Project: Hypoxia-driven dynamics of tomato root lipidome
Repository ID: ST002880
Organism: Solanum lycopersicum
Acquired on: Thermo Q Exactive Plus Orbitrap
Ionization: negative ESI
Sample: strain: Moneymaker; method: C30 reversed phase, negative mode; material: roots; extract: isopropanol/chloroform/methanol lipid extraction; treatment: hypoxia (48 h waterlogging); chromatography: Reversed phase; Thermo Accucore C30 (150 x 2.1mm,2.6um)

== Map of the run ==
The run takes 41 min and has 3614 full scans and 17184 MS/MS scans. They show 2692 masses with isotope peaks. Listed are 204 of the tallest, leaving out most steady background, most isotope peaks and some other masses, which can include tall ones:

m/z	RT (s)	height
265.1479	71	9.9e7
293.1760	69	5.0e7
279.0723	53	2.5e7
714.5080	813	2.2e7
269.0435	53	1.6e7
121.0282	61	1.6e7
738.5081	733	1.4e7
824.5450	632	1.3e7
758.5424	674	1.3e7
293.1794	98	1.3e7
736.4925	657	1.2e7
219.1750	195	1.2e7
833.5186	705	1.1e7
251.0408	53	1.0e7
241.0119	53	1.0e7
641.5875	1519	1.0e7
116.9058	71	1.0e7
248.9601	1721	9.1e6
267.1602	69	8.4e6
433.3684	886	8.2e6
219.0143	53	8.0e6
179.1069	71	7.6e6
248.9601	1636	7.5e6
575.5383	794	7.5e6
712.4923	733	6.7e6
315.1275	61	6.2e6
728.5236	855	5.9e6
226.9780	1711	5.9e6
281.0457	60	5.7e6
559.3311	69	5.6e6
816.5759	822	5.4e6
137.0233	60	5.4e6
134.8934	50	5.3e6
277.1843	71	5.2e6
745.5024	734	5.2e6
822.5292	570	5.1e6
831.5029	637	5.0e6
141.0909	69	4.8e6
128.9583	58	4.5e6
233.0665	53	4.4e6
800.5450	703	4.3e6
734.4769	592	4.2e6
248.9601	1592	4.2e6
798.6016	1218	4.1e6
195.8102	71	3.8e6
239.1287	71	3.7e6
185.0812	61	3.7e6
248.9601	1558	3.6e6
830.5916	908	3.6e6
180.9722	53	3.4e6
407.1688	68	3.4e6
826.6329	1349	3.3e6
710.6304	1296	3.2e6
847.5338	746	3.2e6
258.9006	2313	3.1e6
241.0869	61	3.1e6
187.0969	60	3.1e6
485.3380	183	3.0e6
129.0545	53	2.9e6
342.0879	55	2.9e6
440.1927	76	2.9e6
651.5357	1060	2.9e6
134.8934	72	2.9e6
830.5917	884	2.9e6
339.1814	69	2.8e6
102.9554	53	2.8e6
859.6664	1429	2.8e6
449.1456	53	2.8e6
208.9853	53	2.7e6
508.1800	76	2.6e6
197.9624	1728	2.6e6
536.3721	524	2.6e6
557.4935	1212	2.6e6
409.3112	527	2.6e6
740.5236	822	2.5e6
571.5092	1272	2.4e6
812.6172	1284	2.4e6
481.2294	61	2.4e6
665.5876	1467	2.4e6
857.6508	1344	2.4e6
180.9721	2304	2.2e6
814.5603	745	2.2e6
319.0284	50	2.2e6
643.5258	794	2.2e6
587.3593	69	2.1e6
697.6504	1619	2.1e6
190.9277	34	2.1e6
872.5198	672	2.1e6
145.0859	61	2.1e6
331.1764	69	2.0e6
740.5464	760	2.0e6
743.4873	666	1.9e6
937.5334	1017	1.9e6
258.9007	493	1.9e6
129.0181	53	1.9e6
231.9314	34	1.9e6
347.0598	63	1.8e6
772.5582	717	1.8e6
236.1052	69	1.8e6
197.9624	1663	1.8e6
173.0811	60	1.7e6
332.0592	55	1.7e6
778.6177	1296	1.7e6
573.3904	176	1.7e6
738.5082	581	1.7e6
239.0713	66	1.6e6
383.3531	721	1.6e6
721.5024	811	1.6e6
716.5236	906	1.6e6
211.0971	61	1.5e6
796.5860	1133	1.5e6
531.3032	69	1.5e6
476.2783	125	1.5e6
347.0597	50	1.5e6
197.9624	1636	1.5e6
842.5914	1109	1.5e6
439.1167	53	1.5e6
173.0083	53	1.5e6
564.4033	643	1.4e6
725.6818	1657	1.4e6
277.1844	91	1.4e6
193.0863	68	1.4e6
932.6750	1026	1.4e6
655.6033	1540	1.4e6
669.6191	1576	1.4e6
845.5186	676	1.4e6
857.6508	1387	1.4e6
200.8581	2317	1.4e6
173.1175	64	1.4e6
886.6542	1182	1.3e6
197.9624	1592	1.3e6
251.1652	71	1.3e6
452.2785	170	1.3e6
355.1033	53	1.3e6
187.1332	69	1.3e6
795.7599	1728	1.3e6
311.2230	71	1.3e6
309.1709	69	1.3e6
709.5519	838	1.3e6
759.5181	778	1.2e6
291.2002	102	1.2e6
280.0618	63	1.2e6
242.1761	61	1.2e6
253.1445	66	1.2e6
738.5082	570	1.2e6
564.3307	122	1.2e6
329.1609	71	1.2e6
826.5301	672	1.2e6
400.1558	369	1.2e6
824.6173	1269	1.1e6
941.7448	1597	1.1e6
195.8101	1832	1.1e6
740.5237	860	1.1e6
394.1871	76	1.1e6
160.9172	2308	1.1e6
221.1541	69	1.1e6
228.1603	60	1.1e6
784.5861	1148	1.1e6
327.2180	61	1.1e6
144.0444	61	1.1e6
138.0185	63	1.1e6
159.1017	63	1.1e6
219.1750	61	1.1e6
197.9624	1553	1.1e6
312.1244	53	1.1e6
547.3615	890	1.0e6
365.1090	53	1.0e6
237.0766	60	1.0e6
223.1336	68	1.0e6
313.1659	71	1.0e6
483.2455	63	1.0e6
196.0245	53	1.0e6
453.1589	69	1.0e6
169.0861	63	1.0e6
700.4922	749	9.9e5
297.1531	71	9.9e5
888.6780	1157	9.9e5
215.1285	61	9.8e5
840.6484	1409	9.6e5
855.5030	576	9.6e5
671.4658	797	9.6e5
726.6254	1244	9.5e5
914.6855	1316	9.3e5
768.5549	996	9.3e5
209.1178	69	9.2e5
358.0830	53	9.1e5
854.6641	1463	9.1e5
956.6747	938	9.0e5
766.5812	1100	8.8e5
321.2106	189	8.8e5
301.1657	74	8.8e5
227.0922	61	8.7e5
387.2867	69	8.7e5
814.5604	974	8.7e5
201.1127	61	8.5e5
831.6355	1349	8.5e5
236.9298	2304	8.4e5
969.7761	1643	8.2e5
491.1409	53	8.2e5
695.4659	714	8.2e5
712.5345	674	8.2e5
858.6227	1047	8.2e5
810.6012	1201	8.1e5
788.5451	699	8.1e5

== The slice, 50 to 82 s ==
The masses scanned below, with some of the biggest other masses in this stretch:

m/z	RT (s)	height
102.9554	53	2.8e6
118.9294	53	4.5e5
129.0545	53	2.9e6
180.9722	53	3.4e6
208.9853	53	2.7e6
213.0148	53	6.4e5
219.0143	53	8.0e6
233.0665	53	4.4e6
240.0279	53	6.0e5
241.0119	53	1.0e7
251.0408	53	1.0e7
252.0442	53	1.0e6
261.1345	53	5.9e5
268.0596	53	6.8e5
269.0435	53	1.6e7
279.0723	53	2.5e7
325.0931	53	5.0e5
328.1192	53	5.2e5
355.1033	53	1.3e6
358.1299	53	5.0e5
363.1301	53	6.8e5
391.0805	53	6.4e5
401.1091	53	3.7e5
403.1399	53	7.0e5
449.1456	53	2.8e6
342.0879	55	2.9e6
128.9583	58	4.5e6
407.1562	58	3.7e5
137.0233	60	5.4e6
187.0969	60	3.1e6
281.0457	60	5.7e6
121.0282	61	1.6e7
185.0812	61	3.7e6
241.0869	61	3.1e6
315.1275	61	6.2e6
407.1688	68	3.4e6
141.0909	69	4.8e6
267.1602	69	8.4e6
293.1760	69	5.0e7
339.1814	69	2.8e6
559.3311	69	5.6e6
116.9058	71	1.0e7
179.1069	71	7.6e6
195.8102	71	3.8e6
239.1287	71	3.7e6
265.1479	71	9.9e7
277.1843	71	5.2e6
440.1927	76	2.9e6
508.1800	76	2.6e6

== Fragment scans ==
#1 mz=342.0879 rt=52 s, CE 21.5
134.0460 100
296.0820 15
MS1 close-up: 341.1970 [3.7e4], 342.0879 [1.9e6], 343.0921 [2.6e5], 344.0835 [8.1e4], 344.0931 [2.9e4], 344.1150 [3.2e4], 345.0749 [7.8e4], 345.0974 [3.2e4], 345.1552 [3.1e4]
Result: Composition C12H16N5O5S-; not identified further.
Peak formulas, by exact mass: 134.0460 C4H8NO4-; 296.0820 C11H14N5O3S- (CH2O2 lost)

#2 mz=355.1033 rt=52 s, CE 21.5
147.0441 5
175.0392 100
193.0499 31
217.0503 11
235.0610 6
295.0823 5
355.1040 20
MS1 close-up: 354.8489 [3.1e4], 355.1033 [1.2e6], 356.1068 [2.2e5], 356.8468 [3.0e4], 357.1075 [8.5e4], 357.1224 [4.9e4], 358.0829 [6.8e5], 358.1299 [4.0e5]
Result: Tentatively Feruloyl Hexoside, COc1cc(C=CC(=O)OC2OC(CO)C(O)C(O)C2O)ccc1O or a related isomer (C16H20O9, [M-H]-).
Peak formulas, by exact mass: 147.0441 C9H7O2-; 175.0392 C10H7O3-; 193.0499 C10H9O4-; 217.0503 C12H9O4-; 235.0610 C12H11O5-; 295.0823 C14H15O7- (C2H4O2 lost); 355.1040 precursor

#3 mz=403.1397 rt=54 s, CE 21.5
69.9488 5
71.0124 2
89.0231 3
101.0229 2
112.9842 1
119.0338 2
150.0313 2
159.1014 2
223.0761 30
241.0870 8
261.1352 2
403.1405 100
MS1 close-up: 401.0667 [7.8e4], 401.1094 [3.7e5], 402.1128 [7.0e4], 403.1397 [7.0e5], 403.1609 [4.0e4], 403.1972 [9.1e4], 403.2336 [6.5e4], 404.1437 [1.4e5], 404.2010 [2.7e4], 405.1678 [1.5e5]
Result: Likely formula C21H24O8 ([M-H]-, ion C21H23O8-).
Peak formulas, by exact mass: 223.0761 C15H11O2-; 241.0870 C15H13O3-; 403.1405 precursor

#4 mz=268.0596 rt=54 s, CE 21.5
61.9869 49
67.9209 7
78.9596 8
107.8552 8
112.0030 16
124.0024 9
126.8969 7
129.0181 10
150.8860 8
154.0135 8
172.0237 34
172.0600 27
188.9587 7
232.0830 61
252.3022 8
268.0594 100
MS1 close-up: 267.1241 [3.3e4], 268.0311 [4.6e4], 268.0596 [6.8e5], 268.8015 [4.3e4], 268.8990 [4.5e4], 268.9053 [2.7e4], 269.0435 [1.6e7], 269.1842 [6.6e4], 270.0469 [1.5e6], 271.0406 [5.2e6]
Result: Ion formula probably C9H15ClNO6-.

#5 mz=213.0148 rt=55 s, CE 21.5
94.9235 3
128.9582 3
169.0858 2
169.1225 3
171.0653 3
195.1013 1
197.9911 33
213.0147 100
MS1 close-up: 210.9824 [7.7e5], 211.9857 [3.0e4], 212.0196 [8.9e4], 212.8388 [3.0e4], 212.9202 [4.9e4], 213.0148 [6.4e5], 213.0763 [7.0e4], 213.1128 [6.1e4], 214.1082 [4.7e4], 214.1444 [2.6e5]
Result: Ranked ion formulas (unconfirmed): C7H5N2O6-, score 0.14.

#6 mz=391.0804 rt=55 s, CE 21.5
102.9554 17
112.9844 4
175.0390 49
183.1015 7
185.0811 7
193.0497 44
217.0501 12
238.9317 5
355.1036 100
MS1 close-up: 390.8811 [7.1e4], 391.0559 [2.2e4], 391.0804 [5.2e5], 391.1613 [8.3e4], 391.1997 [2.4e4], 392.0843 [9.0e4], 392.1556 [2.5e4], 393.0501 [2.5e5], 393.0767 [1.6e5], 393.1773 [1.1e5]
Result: Elutes with scan 2, and the two masses fit one molecule, C16H20O9, as [M-H]- there and [M+Cl]- here. So this ion is probably C16H20ClO9-.
Peak formulas, by exact mass: 175.0390 C10H7O3-; 183.1015 C10H15O3-; 185.0811 C9H13O4-; 193.0497 C10H9O4-; 355.1036 C16H19O9- (HCl lost)

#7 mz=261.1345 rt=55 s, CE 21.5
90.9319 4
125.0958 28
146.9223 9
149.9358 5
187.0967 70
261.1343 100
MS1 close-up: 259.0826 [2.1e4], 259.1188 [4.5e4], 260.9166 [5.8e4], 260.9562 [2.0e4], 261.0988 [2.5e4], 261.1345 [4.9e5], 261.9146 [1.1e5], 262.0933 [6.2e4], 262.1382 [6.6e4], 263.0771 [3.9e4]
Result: Ion formula probably C12H21O6-.
Peak formulas, by exact mass: 187.0967 C9H15O4- (C3H6O2 lost); 261.1343 precursor

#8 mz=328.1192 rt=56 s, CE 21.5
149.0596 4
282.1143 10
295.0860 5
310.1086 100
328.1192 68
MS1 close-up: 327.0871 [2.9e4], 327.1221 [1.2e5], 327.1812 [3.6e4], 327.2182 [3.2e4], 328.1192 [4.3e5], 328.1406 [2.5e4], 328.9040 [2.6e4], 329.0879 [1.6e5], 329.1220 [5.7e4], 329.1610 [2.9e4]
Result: Putatively N-trans-Feruloyloctopamine (C18H19NO5, [M-H]-): COc1cc(C=CC(=O)NCC(O)c2ccc(O)cc2)ccc1O.
Peak formulas, by exact mass: 310.1086 C18H16NO4- (H2O lost); 328.1192 precursor

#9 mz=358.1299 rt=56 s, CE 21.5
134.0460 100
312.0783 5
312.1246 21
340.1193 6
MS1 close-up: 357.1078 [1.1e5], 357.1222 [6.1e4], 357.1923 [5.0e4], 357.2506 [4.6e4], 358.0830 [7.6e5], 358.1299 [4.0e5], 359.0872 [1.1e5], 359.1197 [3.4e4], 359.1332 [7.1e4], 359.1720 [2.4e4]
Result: Composition C19H20NO6-; not identified further. Another ion of the same compound would help confirm this.
Peak formulas, by exact mass: 134.0460 C4H8NO4-; 312.1246 C18H18NO4- (CH2O2 lost); 340.1193 C19H18NO5- (H2O lost)

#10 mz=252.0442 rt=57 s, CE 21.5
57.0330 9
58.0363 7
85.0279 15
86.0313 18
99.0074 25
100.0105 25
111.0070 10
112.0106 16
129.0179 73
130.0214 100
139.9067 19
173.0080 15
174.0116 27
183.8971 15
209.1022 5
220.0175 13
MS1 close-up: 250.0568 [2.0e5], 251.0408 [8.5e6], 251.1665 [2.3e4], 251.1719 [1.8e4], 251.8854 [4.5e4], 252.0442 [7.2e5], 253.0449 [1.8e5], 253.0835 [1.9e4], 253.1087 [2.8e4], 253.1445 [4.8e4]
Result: Ion formula probably C8H11O9-. The selected precursor is its M+1 isotope peak.

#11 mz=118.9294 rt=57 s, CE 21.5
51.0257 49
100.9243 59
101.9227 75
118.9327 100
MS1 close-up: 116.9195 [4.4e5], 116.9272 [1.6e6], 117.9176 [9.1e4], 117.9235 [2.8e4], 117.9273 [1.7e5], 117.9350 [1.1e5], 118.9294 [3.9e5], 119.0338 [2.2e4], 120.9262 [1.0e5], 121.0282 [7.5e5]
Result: Likely inorganic or metal-containing ion. This scan alone may not settle the call.

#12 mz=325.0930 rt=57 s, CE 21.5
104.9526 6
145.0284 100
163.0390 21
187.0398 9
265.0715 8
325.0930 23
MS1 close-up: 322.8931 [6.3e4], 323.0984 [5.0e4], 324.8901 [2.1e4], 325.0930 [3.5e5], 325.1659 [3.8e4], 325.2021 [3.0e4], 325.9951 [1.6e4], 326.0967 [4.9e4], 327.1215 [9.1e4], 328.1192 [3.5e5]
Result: Composition C15H17O8-; not identified further.

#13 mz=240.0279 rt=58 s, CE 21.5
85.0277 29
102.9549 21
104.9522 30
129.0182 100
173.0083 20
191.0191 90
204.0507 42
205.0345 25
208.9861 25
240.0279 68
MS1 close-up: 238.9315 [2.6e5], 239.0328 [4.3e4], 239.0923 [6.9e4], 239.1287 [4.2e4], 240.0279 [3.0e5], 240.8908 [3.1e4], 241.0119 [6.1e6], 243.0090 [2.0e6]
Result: Mass differences fit CH5N to 208.9861, HCl to 204.0507.

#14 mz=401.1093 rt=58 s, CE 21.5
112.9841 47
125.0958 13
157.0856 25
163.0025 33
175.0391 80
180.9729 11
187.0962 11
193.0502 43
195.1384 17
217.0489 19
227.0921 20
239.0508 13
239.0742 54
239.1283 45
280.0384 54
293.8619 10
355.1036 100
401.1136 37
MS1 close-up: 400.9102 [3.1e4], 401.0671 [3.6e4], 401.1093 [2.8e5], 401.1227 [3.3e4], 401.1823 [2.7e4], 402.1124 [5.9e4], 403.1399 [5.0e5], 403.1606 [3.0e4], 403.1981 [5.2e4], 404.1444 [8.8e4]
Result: Comes out with scan 2, and the two masses fit one molecule, C16H20O9, as [M-H]- there and [M+HCOO]- here. The ion is then C17H21O11-.
Peak formulas, by exact mass: 175.0391 C10H7O3-; 193.0502 C10H9O4-; 227.0921 C11H15O5-; 239.1283 C13H19O4-; 355.1036 C16H19O9- (CH2O2 lost)

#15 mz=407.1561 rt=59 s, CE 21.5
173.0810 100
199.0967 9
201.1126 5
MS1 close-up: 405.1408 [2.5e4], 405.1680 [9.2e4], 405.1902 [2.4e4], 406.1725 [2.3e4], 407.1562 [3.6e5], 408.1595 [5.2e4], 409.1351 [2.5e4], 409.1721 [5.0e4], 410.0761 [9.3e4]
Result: Composition C17H27O11-; not identified further.
Peak formulas, by exact mass: 173.0810 C8H13O4-; 199.0967 C10H15O4-; 201.1126 C10H17O4-

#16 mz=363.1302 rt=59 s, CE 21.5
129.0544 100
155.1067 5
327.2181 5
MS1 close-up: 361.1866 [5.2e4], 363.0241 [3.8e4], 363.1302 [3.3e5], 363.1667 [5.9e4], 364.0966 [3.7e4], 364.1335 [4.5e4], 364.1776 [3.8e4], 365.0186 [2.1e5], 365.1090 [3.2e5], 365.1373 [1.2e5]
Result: Ion formula probably C15H23O10-. Another ion of the same compound would help confirm this.

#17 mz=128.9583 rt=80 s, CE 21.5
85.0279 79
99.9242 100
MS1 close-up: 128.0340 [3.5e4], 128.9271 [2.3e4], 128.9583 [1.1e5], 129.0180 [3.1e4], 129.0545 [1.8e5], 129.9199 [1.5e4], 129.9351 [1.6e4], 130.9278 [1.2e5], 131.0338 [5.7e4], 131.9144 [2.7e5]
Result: Likely inorganic or metal-containing ion. This scan alone may not settle the call. The spectrum may be mixed.

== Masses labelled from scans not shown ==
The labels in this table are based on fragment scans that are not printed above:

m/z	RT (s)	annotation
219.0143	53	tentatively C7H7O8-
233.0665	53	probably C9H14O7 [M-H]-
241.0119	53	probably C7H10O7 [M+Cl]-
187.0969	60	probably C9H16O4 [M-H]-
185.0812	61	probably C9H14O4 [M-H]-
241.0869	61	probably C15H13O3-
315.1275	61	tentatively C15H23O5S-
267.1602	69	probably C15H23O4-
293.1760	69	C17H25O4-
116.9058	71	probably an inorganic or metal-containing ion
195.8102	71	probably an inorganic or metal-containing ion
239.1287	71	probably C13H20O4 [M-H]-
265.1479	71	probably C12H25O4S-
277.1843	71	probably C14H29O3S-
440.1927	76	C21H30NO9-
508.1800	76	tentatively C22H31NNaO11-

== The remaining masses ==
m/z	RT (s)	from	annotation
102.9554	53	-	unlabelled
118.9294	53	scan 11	probably an inorganic or metal-containing ion
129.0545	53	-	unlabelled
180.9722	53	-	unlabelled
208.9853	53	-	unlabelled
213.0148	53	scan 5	unlabelled
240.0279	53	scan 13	unlabelled
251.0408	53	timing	probably [M+HCOO]- of the molecule that gives 241.0119 (C7H10O7)
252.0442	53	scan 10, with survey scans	probably an isotope peak of 251.0408
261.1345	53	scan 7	tentatively C12H21O6-
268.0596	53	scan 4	tentatively C9H15ClNO6-
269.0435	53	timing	probably [M+Cl]- of the molecule that gives 233.0665 (C9H14O7)
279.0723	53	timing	probably [M+HCOO]- of the molecule that gives 233.0665 (C9H14O7)
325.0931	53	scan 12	probably C15H17O8-
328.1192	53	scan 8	putatively N-trans-Feruloyloctopamine, C18H19NO5 [M-H]-
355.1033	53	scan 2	tentatively Feruloyl Hexoside or an isomer, C16H20O9 [M-H]-
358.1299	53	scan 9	probably C19H20NO6-
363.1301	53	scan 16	tentatively C15H23O10-
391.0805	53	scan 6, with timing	probably [M+Cl]- of the molecule that gives 355.1033 (tentatively Feruloyl Hexoside or an isomer)
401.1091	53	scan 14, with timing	probably [M+HCOO]- of the molecule that gives 355.1033 (tentatively Feruloyl Hexoside or an isomer)
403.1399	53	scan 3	probably C21H24O8 [M-H]-
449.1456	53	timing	probably [M+HCOO]- of the molecule that gives 403.1399 (C21H24O8)
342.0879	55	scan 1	C12H16N5O5S-
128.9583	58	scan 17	probably an inorganic or metal-containing ion
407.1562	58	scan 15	C17H27O11-
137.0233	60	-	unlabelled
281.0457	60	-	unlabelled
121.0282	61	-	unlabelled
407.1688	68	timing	probably [M+CF3COO]- of the molecule that gives 293.1760 (C17H26O4)
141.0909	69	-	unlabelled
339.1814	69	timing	probably [M+HCOO]- of the molecule that gives 293.1760 (C17H26O4)
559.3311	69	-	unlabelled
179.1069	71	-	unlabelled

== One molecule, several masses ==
- At 53 s, 3 masses probably come from one molecule, tentatively Feruloyl Hexoside or an isomer (C16H20O9): 355.1033 [M-H]-, 401.1091 [M+HCOO]- and 391.0805 [M+Cl]-.
- At 53 s, 2 masses probably come from one molecule, C21H24O8: 403.1399 [M-H]- and 449.1456 [M+HCOO]-.
- At 53 s, 2 masses probably come from one molecule, C7H10O7: 241.0119 [M+Cl]- and 251.0408 [M+HCOO]-.
- At 53 s, 3 masses probably come from one molecule, C9H14O7: 233.0665 [M-H]-, 279.0723 [M+HCOO]- and 269.0435 [M+Cl]-.
- At 69 s, 3 masses probably come from one molecule, C17H26O4: 293.1760 [M-H]-, 339.1814 [M+HCOO]- and 407.1688 [M+CF3COO]-.